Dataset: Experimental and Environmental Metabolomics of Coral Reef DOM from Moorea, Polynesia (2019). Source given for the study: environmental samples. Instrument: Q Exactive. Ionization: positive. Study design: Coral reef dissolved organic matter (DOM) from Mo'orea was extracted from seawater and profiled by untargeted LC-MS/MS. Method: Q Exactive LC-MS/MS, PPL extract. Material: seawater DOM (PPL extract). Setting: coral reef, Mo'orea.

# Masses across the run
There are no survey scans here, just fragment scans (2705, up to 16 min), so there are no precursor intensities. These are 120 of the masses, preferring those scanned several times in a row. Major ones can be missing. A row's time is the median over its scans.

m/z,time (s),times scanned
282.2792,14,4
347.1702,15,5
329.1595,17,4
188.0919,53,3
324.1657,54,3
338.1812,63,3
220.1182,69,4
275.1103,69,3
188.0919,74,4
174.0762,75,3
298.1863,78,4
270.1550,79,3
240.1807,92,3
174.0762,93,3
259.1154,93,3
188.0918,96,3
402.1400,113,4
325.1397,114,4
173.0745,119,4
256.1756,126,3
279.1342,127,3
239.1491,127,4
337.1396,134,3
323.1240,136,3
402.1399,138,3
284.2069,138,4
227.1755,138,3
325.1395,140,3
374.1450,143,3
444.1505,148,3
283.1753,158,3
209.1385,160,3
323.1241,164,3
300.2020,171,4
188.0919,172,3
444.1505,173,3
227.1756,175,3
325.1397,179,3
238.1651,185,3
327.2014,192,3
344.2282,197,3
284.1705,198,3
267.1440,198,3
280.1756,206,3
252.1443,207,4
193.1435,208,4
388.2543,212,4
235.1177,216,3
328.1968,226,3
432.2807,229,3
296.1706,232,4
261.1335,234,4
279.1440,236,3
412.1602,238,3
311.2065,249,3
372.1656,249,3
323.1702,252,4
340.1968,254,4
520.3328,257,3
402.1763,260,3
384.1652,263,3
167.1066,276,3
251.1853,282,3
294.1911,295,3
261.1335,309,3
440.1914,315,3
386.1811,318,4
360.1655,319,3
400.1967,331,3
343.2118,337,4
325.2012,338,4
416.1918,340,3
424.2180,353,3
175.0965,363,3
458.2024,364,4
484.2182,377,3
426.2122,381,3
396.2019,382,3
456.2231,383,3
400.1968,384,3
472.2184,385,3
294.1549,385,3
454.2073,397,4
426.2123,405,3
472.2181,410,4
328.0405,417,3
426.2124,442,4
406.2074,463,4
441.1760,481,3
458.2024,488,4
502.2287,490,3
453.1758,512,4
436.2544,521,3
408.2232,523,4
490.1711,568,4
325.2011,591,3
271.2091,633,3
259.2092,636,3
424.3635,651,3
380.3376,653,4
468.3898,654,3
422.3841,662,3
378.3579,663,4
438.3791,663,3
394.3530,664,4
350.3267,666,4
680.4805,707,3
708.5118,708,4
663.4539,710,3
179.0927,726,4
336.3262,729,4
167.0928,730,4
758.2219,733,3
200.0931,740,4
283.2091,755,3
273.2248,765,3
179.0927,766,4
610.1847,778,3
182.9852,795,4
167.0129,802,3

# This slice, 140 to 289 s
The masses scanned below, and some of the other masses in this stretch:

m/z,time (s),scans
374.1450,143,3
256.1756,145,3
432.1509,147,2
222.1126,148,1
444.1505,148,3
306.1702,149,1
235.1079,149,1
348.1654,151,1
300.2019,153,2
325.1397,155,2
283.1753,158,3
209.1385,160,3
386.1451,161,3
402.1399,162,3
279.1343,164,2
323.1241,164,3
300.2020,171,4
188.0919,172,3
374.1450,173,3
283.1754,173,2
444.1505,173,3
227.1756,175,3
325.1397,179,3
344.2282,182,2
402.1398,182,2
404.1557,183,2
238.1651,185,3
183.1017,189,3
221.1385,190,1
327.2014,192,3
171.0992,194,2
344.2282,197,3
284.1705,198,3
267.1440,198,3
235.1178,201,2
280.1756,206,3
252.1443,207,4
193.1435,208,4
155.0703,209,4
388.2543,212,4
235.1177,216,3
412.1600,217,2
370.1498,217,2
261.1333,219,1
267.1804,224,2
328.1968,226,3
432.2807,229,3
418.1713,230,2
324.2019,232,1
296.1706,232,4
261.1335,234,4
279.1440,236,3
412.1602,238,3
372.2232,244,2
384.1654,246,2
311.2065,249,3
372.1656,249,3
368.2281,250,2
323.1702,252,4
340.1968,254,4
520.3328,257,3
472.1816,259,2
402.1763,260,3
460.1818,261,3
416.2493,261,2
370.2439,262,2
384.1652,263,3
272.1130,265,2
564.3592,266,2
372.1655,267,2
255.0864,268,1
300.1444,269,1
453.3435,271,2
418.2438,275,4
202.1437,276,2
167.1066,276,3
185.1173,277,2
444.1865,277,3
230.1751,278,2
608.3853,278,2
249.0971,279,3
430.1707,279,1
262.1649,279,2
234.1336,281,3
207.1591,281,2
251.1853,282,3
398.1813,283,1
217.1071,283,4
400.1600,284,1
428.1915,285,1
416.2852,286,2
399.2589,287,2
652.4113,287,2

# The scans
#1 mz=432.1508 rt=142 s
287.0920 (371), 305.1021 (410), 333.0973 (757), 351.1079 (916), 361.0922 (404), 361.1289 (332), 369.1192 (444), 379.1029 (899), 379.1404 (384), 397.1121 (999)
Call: Likely formula C18H22O11 ([M+NH4]+, ion C18H26NO11+). Estimated probability 0.91.
Peaks: 287.0920 C16H15O5+ | 305.1021 C16H17O6+ | 333.0973 C17H17O7+ | 351.1079 C17H19O8+ | 361.0922 C18H17O8+ | 369.1192 C17H21O9+ loss of CH5NO2 | 379.1029 C18H19O9+ loss of 2 H2O + NH3 | 397.1121 C18H21O10+ loss of H2O + NH3

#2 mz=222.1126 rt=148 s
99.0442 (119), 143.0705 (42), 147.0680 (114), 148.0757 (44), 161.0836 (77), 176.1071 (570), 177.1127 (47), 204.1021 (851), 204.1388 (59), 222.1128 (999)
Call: Composition C12H16NO3+; not identified further. Estimated probability 1.00.
Peaks: 99.0442 C5H7O2+ | 143.0705 C7H11O3+ loss of C5H5N | 147.0680 C9H9NO+• | 148.0757 C9H10NO+ loss of C3H6O2 | 176.1071 C11H14NO+ loss of CH2O2 | 204.1021 C12H14NO2+ loss of H2O | 222.1128 precursor

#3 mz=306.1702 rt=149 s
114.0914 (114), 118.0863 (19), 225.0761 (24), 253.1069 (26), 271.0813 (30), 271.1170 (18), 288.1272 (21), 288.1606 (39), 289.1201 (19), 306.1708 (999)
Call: Composition C17H24NO4+; not identified further. Estimated probability 0.91.
Peaks: 114.0914 C6H12NO+ | 118.0863 C5H12NO2+ | 288.1606 C17H22NO3+ loss of H2O | 306.1708 precursor

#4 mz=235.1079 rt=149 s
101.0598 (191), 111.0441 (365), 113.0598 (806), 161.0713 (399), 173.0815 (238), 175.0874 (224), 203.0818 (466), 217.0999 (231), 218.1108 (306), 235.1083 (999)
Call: Composition C12H15N2O3+; not identified further. Estimated probability 1.00.
Peaks: 101.0598 C5H9O2+ | 111.0441 C6H7O2+ | 113.0598 C6H9O2+ | 161.0713 C9H9N2O+ loss of C3H6O2 | 175.0874 C10H11N2O+ loss of C2H4O2 | 203.0818 C11H11N2O2+ loss of CH4O | 235.1083 precursor

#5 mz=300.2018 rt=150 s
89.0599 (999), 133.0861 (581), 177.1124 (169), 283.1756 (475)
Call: Best structure, with high confidence: Hexaethylene glycol, OCCOCCOCCOCCOCCOCCO (C12H26O7, [M+NH4]+). Estimated probability 0.95.
Peaks: 89.0599 C4H9O2+ (*CCOCCO) | 133.0861 C6H13O3+ (*CCOCCOCCO) | 283.1756 C12H27O7+ loss of NH3
Structure candidates for C12H26O7 [M+NH4]+, most likely first: 0.95 Hexaethylene glycol, OCCOCCOCCOCCOCCOCCO | 0.05 none of these

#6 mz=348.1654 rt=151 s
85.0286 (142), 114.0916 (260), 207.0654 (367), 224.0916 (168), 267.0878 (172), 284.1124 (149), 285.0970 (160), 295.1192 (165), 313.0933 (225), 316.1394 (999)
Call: Composition C15H26NO8+; not identified further. Estimated probability 0.94.
Peaks: 85.0286 C4H5O2+ | 284.1124 C13H18NO6+ | 285.0970 C13H17O7+ | 295.1192 C15H19O6+ loss of 2 H2O + NH3 | 316.1394 C14H22NO7+ loss of CH4O

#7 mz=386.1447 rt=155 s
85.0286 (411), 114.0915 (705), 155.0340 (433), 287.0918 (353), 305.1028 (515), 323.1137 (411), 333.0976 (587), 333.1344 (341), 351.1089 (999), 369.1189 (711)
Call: Composition C17H24NO9+; not identified further. Estimated probability 1.00.
Peaks: 85.0286 C4H5O2+ | 155.0340 C7H7O4+ | 287.0918 C16H15O5+ | 305.1028 C16H17O6+ | 323.1137 C16H19O7+ loss of CH5NO2 | 333.0976 C17H17O7+ loss of 2 H2O + NH3 | 351.1089 C17H19O8+ loss of H2O + NH3 | 369.1189 C17H21O9+ loss of NH3

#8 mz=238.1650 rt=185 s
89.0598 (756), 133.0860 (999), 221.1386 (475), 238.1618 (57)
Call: Composition C10H24NO5+; not identified further. Estimated probability 1.00.
Peaks: 89.0598 C4H9O2+ | 133.0860 C6H13O3+ | 221.1386 C10H21O5+ loss of NH3

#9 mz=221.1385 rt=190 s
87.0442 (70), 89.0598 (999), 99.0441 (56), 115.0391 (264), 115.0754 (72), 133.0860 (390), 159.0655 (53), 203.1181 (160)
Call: Candidate ion formulas, none certain: C10H21O5+, score 0.62. If right, neutral C10H20O5, [M+H]+. If C10H21O5+: fragments: 159.0655 C7H11O4+, 133.0860 C6H13O3+, 115.0754 C6H11O2+, 115.0391 C5H7O3+, 99.0441 C5H7O2+, 89.0598 C4H9O2+, 87.0442 C4H7O2+.

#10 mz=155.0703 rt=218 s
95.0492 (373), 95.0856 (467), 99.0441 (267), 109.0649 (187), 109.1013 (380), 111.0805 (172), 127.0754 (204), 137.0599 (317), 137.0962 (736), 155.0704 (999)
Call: Composition C8H11O3+; not identified further. Possibly formed in the source. Estimated probability 0.99.
Peaks: 95.0492 C6H7O+ loss of C2H4O2 | 99.0441 C5H7O2+ loss of C3H4O | 109.0649 C7H9O+ loss of CH2O2 | 111.0805 C7H11O+ loss of CO2 | 127.0754 C7H11O2+ loss of CO | 137.0599 C8H9O2+ loss of H2O | 155.0704 precursor

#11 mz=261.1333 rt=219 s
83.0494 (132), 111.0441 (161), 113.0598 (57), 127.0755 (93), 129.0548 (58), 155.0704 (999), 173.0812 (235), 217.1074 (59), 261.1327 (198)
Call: Probably not a sample metabolite as such: magnesium adduct ion, MgC12H19N3O2+. Estimated probability 0.65.

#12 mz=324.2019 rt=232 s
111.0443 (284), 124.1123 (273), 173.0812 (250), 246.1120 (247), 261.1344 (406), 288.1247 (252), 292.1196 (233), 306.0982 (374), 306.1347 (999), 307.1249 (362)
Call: Best ion formula, uncertain: C14H30NO7+. This ion alone may not settle the call.

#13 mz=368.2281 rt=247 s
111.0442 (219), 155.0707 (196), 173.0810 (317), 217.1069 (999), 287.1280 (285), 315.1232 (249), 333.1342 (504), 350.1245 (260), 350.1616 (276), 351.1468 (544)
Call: Likely formula C16H30O8 ([M+NH4]+, ion C16H34NO8+). Some main peaks are unassigned, so the spectrum may be mixed.

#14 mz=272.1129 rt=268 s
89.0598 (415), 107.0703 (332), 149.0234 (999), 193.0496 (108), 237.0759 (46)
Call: Composition C12H18NO6+; not identified further. Estimated probability 1.00.
Peaks: 89.0598 C4H9O2+ | 107.0703 C4H11O3+ | 149.0234 C8H5O3+ | 193.0496 C10H9O4+ | 237.0759 C12H13O5+ loss of H2O + NH3

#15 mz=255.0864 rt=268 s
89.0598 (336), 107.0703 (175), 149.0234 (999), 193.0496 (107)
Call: [M+H]+ of C12H14O6; best candidate, uncertain: 2-[2-(2-hydroxyethoxy)ethoxycarbonyl]benzoic acid, O=C(O)c1ccccc1C(=O)OCCOCCO. Estimated probability 0.57.
Peaks: 89.0598 C4H9O2+ | 107.0703 C4H11O3+ | 149.0234 C8H5O3+ | 193.0496 C10H9O4+ loss of C2H6O2
Structure candidates for C12H14O6 [M+H]+, most likely first: 0.57 2-[2-(2-hydroxyethoxy)ethoxycarbonyl]benzoic acid, O=C(O)c1ccccc1C(=O)OCCOCCO | 0.05 bis(2-hydroxyethyl) benzene-1,2-dicarboxylate, O=C(OCCO)c1ccccc1C(=O)OCCO | 0.38 none of these

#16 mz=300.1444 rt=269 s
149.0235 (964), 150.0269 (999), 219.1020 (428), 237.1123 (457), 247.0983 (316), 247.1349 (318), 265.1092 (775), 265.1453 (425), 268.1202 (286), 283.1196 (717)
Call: Best ion formula, uncertain: C14H22NO6+. Estimated probability 0.88.
Peaks: 149.0235 C8H5O3+ | 219.1020 C13H15O3+ | 237.1123 C13H17O4+ loss of CH5NO2

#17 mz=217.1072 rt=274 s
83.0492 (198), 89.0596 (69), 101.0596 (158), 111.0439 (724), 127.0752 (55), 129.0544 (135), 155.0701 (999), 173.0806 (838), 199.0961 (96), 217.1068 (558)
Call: Composition C10H17O5+; not identified further. Estimated probability 0.99.
Peaks: 83.0492 C5H7O+ | 89.0596 C4H9O2+ | 101.0596 C5H9O2+ | 111.0439 C6H7O2+ | 127.0752 C7H11O2+ loss of C3H6O3 | 129.0544 C6H9O3+ loss of C4H8O2 | 155.0701 C8H11O3+ loss of C2H6O2 | 173.0806 C8H13O4+ loss of C2H4O | 199.0961 C10H15O4+ loss of H2O | 217.1068 precursor

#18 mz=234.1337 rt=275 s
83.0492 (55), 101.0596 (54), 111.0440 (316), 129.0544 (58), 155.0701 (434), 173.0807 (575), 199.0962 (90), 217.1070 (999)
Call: Composition C10H20NO5+; not identified further. Estimated probability 1.00.
Peaks: 83.0492 C5H7O+ | 101.0596 C5H9O2+ | 111.0440 C6H7O2+ | 129.0544 C6H9O3+ | 155.0701 C8H11O3+ | 173.0807 C8H13O4+ loss of C2H7NO | 199.0962 C10H15O4+ loss of H2O + NH3 | 217.1070 C10H17O5+ loss of NH3

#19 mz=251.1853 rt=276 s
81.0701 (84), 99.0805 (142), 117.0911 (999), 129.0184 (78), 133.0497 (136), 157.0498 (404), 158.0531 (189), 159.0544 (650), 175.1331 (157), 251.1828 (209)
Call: Likely formula C12H26O5 ([M+H]+, ion C12H27O5+). Estimated probability 0.99.
Peaks: 81.0701 C6H9+ | 99.0805 C6H11O+ | 117.0911 C6H13O2+ | 133.0497 C5H9O4+ | 175.1331 C9H19O3+ loss of C3H8O2 | 251.1828 precursor

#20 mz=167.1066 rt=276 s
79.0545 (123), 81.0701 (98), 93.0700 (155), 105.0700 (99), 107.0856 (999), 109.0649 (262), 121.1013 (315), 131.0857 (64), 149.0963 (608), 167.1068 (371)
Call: Composition C10H15O2+; not identified further. Possibly formed in the source. Estimated probability 1.00.
Peaks: 79.0545 C6H7+ loss of C4H8O2 | 81.0701 C6H9+ loss of C4H6O2 | 93.0700 C7H9+ loss of C3H6O2 | 105.0700 C8H9+ loss of C2H6O2 | 107.0856 C8H11+ loss of C2H4O2 | 109.0649 C7H9O+ loss of C3H6O | 121.1013 C9H13+ loss of CH2O2 | 131.0857 C10H11+ loss of 2 H2O | 149.0963 C10H13O+ loss of H2O | 167.1068 precursor

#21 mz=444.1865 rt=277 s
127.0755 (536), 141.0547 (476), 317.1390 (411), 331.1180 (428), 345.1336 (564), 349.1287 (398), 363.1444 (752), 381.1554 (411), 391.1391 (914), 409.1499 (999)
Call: Likely formula C20H26O10 ([M+NH4]+, ion C20H30NO10+). Estimated probability 0.94.
Peaks: 127.0755 C7H11O2+ | 141.0547 C7H9O3+ | 317.1390 C18H21O5+ | 331.1180 C18H19O6+ | 345.1336 C19H21O6+ | 349.1287 C18H21O7+ | 363.1444 C19H23O7+ | 381.1554 C19H25O8+ loss of CH5NO2 | 391.1391 C20H23O8+ loss of 2 H2O + NH3 | 409.1499 C20H25O9+ loss of H2O + NH3

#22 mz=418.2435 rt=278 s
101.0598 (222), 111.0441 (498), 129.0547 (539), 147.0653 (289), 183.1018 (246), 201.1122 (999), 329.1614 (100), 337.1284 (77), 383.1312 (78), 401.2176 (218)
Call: Composition C20H36NO8+; not identified further. Estimated probability 1.00.
Peaks: 101.0598 C5H9O2+ | 111.0441 C6H7O2+ | 129.0547 C6H9O3+ | 147.0653 C6H11O4+ | 183.1018 C10H15O3+ | 201.1122 C10H17O4+ | 401.2176 C20H33O8+ loss of NH3

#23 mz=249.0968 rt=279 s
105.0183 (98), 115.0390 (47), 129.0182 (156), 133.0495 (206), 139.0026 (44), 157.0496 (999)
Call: Likely formula C10H16O7 ([M+H]+, ion C10H17O7+). Estimated probability 1.00. Class: Carboxylic acids and derivatives.
Peaks: 105.0183 C3H5O4+ | 115.0390 C5H7O3+ | 129.0182 C5H5O4+ | 133.0495 C5H9O4+ | 157.0496 C7H9O4+ loss of C3H8O3
Structure candidates for C10H16O7 [M+H]+, most likely first: 0.19 5-ethoxy-3-ethoxycarbonyl-3-hydroxy-5-oxopentanoic acid, CCOC(=O)CC(O)(CC(=O)O)C(=O)OCC | 0.16 CCOC(=O)CC(O)(CC(=O)OCC)C(=O)O | 0.65 none of these

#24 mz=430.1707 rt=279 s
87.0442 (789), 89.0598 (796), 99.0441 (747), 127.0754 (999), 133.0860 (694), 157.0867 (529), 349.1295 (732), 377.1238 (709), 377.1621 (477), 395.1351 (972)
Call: Likely formula C19H24O10 ([M+NH4]+, ion C19H28NO10+). Estimated probability 0.94.
Peaks: 87.0442 C4H7O2+ | 89.0598 C4H9O2+ | 99.0441 C5H7O2+ | 127.0754 C7H11O2+ | 133.0860 C6H13O3+ | 157.0867 C8H13O3+ | 349.1295 C18H21O7+ | 377.1238 C19H21O8+ loss of 2 H2O + NH3 | 395.1351 C19H23O9+ loss of H2O + NH3

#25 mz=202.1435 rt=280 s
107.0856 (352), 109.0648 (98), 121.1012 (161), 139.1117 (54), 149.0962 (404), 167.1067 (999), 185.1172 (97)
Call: Likely formula C10H16O3 ([M+NH4]+, ion C10H20NO3+). Estimated probability 0.99.
Peaks: 107.0856 C8H11+ | 109.0648 C7H9O+ | 121.1012 C9H13+ | 139.1117 C9H15O+ loss of CH5NO2 | 149.0962 C10H13O+ loss of 2 H2O + NH3 | 167.1067 C10H15O2+ loss of H2O + NH3 | 185.1172 C10H17O3+ loss of NH3
Structure candidates for C10H16O3 [M+NH4]+, most likely first: 0.17 CC(=O)CCCCC1CCC(=O)O1 (in silico) | 0.03 CC(=O)CCC1CC(=O)OC1(C)C | 0.03 6,6-dimethyl-5-(2-oxopropyl)oxan-2-one, CC(=O)CC1CCC(=O)OC1(C)C | 0.77 none of these

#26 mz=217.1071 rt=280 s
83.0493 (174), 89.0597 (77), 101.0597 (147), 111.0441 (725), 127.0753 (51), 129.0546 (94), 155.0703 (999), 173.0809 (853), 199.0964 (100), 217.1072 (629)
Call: Composition C10H17O5+; not identified further. Estimated probability 0.99.
Peaks: 83.0493 C5H7O+ | 89.0597 C4H9O2+ | 101.0597 C5H9O2+ | 111.0441 C6H7O2+ | 127.0753 C7H11O2+ loss of C3H6O3 | 129.0546 C6H9O3+ loss of C4H8O2 | 155.0703 C8H11O3+ loss of C2H6O2 | 173.0809 C8H13O4+ loss of C2H4O | 199.0964 C10H15O4+ loss of H2O | 217.1072 precursor

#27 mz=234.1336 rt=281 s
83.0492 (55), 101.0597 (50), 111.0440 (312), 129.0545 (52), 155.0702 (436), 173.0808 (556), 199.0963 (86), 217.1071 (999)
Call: Composition C10H20NO5+; not identified further. Estimated probability 1.00.
Peaks: 83.0492 C5H7O+ | 101.0597 C5H9O2+ | 111.0440 C6H7O2+ | 129.0545 C6H9O3+ | 155.0702 C8H11O3+ | 173.0808 C8H13O4+ loss of C2H7NO | 199.0963 C10H15O4+ loss of H2O + NH3 | 217.1071 C10H17O5+ loss of NH3

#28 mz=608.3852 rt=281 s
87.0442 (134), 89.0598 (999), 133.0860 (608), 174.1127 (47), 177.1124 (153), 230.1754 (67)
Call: C26H54O14, [M+NH4]+: HO-PEG13-OH or an isomer (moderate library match). OCCOCCOCCOCCOCCOCCOCCOCCOCCOCCOCCOCCOCCO.
Peaks: 87.0442 C4H7O2+ | 89.0598 C4H9O2+ | 133.0860 C6H13O3+ | 177.1124 C8H17O4+

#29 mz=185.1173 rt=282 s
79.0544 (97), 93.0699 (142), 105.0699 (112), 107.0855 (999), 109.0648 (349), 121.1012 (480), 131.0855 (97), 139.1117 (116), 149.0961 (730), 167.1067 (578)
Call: Appears at about the same time as scan 25, and the two masses fit one molecule, C10H16O3, as [M+NH4]+ there and [M+H]+ here. That would make the ion C10H17O3+.
Peaks: 79.0544 C6H7+ | 93.0699 C7H9+ loss of C3H8O3 | 105.0699 C8H9+ | 107.0855 C8H11+ loss of C2H6O3 | 109.0648 C7H9O+ loss of C3H8O2 | 121.1012 C9H13+ loss of CH2O2 + H2O | 131.0855 C10H11+ loss of 3 H2O | 139.1117 C9H15O+ loss of CH2O2 | 149.0961 C10H13O+ loss of 2 H2O | 167.1067 C10H15O2+ loss of H2O

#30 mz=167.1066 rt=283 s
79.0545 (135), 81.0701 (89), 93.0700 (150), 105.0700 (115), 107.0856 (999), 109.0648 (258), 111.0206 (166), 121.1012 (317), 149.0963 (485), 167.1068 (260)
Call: Appears at about the same time as scan 25, and the two masses fit one molecule, C10H16O3, as [M+NH4]+ there and [M+H-H2O]+ here. That would make the ion C10H15O2+.
Peaks: 79.0545 C6H7+ loss of C4H8O2 | 81.0701 C6H9+ loss of C4H6O2 | 93.0700 C7H9+ loss of C3H6O2 | 105.0700 C8H9+ loss of C2H6O2 | 107.0856 C8H11+ loss of C2H4O2 | 109.0648 C7H9O+ loss of C3H6O | 121.1012 C9H13+ loss of CH2O2 | 149.0963 C10H13O+ loss of H2O | 167.1068 precursor

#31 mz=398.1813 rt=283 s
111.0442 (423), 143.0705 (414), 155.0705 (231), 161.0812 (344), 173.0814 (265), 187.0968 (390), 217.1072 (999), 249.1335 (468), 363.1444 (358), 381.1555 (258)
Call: Likely formula C19H24O8 ([M+NH4]+, ion C19H28NO8+). Estimated probability 0.95.
Peaks: 111.0442 C6H7O2+ | 143.0705 C7H11O3+ | 155.0705 C8H11O3+ | 161.0812 C7H13O4+ | 173.0814 C8H13O4+ | 187.0968 C9H15O4+ | 217.1072 C10H17O5+ | 249.1335 C11H21O6+ | 363.1444 C19H23O7+ loss of H2O + NH3 | 381.1555 C19H25O8+ loss of NH3

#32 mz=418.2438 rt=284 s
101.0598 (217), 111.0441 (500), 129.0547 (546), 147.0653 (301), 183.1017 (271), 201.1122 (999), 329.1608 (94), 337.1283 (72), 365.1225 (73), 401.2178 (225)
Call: Composition C20H36NO8+; not identified further. Estimated probability 1.00.
Peaks: 101.0598 C5H9O2+ | 111.0441 C6H7O2+ | 129.0547 C6H9O3+ | 147.0653 C6H11O4+ | 183.1017 C10H15O3+ | 201.1122 C10H17O4+ | 329.1608 C16H25O7+ loss of C4H11NO | 401.2178 C20H33O8+ loss of NH3

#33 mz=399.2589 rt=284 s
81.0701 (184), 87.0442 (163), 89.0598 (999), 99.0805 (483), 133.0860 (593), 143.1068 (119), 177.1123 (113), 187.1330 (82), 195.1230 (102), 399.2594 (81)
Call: Likely formula C18H38O9 ([M+H]+, ion C18H39O9+). Estimated probability 0.94.
Peaks: 81.0701 C6H9+ | 87.0442 C4H7O2+ | 89.0598 C4H9O2+ | 99.0805 C6H11O+ | 133.0860 C6H13O3+ | 143.1068 C8H15O2+ | 177.1123 C8H17O4+ | 187.1330 C10H19O3+ | 195.1230 C8H19O5+ | 399.2594 precursor

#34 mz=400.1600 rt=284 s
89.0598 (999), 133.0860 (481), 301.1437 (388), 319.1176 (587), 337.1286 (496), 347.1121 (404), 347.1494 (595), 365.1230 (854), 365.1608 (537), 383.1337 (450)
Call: Likely formula C18H22O9 ([M+NH4]+, ion C18H26NO9+). Estimated probability 0.96.
Peaks: 89.0598 C4H9O2+ | 133.0860 C6H13O3+ | 319.1176 C17H19O6+ | 337.1286 C17H21O7+ loss of CH5NO2 | 347.1121 C18H19O7+ loss of 2 H2O + NH3 | 365.1230 C18H21O8+ loss of H2O + NH3 | 383.1337 C18H23O9+ loss of NH3

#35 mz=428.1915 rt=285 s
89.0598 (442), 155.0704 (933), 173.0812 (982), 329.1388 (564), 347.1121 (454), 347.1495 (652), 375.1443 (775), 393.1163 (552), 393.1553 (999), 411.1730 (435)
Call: Likely formula C20H26O9 ([M+NH4]+, ion C20H30NO9+). Estimated probability 0.92.
Peaks: 89.0598 C4H9O2+ | 155.0704 C8H11O3+ | 173.0812 C8H13O4+ | 329.1388 C19H21O5+ | 347.1121 C18H19O7+ | 347.1495 C19H23O6+ | 375.1443 C20H23O7+ loss of 2 H2O + NH3 | 393.1553 C20H25O8+ loss of H2O + NH3

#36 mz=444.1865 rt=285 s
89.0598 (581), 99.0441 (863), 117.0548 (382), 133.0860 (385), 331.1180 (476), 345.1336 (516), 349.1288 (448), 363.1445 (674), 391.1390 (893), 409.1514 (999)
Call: Likely formula C20H26O10 ([M+NH4]+, ion C20H30NO10+). Estimated probability 0.96.
Peaks: 89.0598 C4H9O2+ | 99.0441 C5H7O2+ | 117.0548 C5H9O3+ | 133.0860 C6H13O3+ | 331.1180 C18H19O6+ | 345.1336 C19H21O6+ | 349.1288 C18H21O7+ | 363.1445 C19H23O7+ | 391.1390 C20H23O8+ loss of 2 H2O + NH3 | 409.1514 C20H25O9+ loss of H2O + NH3

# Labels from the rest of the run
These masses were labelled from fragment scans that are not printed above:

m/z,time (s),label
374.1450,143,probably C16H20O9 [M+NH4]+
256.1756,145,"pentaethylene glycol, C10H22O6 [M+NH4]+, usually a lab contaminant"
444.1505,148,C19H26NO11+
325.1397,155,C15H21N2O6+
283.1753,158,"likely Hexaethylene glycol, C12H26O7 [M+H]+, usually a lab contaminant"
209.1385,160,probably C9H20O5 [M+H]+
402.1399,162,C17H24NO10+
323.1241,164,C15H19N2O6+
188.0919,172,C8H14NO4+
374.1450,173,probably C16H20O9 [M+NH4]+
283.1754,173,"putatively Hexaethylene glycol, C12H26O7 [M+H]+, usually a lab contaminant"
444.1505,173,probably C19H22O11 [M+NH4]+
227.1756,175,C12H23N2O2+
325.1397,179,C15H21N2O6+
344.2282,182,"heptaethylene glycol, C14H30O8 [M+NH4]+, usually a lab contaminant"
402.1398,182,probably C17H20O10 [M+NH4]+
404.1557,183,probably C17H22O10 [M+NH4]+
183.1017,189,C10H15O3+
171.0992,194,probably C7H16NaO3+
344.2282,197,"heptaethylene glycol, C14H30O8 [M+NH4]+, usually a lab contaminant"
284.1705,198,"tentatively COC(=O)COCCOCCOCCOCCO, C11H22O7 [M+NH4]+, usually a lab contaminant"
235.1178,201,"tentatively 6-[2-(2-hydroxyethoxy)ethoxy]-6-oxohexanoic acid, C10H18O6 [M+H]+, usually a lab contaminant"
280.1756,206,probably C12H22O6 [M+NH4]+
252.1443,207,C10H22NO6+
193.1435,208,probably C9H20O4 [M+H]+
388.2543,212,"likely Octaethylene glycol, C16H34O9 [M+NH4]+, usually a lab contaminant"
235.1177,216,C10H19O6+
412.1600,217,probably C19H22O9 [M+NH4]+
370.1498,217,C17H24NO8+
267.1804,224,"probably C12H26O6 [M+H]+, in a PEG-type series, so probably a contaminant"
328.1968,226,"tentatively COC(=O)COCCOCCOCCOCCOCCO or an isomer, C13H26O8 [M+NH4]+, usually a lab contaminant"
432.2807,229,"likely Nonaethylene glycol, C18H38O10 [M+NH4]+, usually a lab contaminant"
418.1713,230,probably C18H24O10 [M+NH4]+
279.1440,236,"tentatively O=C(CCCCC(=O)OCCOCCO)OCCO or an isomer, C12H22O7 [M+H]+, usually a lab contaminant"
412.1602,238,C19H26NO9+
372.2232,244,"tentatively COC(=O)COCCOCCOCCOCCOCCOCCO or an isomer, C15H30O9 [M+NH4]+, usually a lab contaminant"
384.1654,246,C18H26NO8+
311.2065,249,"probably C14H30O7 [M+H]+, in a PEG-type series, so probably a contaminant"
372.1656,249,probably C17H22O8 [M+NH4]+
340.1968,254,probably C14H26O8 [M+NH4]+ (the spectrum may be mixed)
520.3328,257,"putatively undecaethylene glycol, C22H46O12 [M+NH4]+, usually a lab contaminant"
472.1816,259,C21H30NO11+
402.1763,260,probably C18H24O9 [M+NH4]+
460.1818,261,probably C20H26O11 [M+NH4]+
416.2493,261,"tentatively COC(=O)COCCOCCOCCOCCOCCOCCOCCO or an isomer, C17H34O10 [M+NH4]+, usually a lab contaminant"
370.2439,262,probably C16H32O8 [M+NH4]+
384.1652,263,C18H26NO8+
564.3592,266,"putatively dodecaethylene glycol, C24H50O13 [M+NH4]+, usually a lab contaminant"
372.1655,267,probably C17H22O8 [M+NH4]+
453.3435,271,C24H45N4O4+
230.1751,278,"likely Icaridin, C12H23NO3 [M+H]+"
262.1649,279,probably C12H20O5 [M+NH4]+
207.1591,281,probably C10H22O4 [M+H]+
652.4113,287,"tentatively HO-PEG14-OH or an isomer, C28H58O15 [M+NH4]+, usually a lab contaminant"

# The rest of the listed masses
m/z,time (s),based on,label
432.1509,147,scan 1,probably C18H22O11 [M+NH4]+
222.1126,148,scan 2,C12H16NO3+
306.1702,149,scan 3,C17H24NO4+
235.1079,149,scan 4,C12H15N2O3+
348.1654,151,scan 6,C15H26NO8+
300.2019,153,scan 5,"Hexaethylene glycol, C12H26O7 [M+NH4]+, usually a lab contaminant"
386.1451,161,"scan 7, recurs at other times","C17H24NO9+ (perhaps background, or a peak's tail)"
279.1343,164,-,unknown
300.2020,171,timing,"probably [M+NH4]+ of the molecule that gives 283.1754 (putatively Hexaethylene glycol), usually a lab contaminant"
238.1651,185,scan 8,C10H24NO5+
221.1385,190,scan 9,unknown
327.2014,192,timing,"probably [M+H]+ of the molecule that gives 344.2282 (heptaethylene glycol), usually a lab contaminant"
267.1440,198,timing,"probably [M+H]+ of the molecule that gives 284.1705 (tentatively COC(=O)COCCOCCOCCOCCO), usually a lab contaminant"
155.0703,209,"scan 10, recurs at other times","C8H11O3+ (perhaps background, or a peak's tail)"
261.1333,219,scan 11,probably a magnesium adduct ion
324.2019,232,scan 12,tentatively C14H30NO7+
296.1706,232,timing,"probably [M+NH4]+ of the molecule that gives 279.1440 (tentatively O=C(CCCCC(=O)OCCOCCO)OCCO or an isomer), usually a lab contaminant"
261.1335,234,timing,"probably [M+H-H2O]+ of the molecule that gives 279.1440 (tentatively O=C(CCCCC(=O)OCCOCCO)OCCO or an isomer), usually a lab contaminant"
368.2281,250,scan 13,probably C16H30O8 [M+NH4]+ (the spectrum may be mixed)
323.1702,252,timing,probably [M+H]+ of the molecule that gives 340.1968 (C14H26O8)
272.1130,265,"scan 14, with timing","probably [M+NH4]+ of the molecule that gives 255.0864 (C12H14O6), usually a lab contaminant"
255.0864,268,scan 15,"tentatively 2-[2-(2-hydroxyethoxy)ethoxycarbonyl]benzoic acid, C12H14O6 [M+H]+, usually a lab contaminant"
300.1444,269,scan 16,tentatively C14H22NO6+
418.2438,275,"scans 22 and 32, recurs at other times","C20H36NO8+ (perhaps background, or a peak's tail)"
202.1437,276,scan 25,probably C10H16O3 [M+NH4]+
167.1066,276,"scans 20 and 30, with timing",probably [M+H-H2O]+ of the molecule that gives 202.1437 (C10H16O3)
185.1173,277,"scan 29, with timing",probably [M+H]+ of the molecule that gives 202.1437 (C10H16O3)
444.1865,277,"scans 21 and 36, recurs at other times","probably C20H26O10 [M+NH4]+ (perhaps background, or a peak's tail)"
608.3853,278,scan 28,"tentatively HO-PEG13-OH or an isomer, C26H54O14 [M+NH4]+, usually a lab contaminant"
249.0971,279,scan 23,probably C10H16O7 [M+H]+
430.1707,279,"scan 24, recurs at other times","probably C19H24O10 [M+NH4]+ (perhaps background, or a peak's tail)"
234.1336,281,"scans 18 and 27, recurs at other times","C10H20NO5+ (perhaps background, or a peak's tail)"
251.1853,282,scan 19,probably C12H26O5 [M+H]+
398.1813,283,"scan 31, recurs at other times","probably C19H24O8 [M+NH4]+ (perhaps background, or a peak's tail)"
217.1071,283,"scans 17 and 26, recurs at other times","C10H17O5+ (perhaps background, or a peak's tail)"
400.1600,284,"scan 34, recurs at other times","probably C18H22O9 [M+NH4]+ (perhaps background, or a peak's tail)"
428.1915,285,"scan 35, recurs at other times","probably C20H26O9 [M+NH4]+ (perhaps background, or a peak's tail)"
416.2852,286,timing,"probably [M+NH4]+ of the molecule that gives 399.2589 (C18H38O9), in a PEG-type series, so probably a contaminant"
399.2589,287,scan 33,"probably C18H38O9 [M+H]+, in a PEG-type series, so probably a contaminant"

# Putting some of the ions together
- At 173 s, 2 masses probably come from one molecule, putatively Hexaethylene glycol (C12H26O7), usually a lab contaminant: 283.1754 [M+H]+ and 300.2020 [M+NH4]+.
- At 197 s, 2 masses probably come from one molecule, heptaethylene glycol (C14H30O8), usually a lab contaminant: 344.2282 [M+NH4]+ and 327.2014 [M+H]+.
- At 198 s, 2 masses probably come from one molecule, tentatively COC(=O)COCCOCCOCCOCCO (C11H22O7), usually a lab contaminant: 284.1705 [M+NH4]+ and 267.1440 [M+H]+.
- At 236 s, 3 masses probably come from one molecule, tentatively O=C(CCCCC(=O)OCCOCCO)OCCO or an isomer (C12H22O7), usually a lab contaminant: 279.1440 [M+H]+, 296.1706 [M+NH4]+ and 261.1335 [M+H-H2O]+.
- At 254 s, 2 masses probably come from one molecule, C14H26O8: 340.1968 [M+NH4]+ and 323.1702 [M+H]+.
- At 268 s, 2 masses probably come from one molecule, tentatively 2-[2-(2-hydroxyethoxy)ethoxycarbonyl]benzoic acid (C12H14O6), usually a lab contaminant: 255.0864 [M+H]+ and 272.1130 [M+NH4]+.
- At 276 s, 3 masses probably come from one molecule, C10H16O3: 202.1437 [M+NH4]+, 185.1173 [M+H]+ and 167.1066 [M+H-H2O]+.
- At 287 s, 2 masses probably come from one molecule, C18H38O9, in a PEG-type series, so probably a contaminant: 399.2589 [M+H]+ and 416.2852 [M+NH4]+.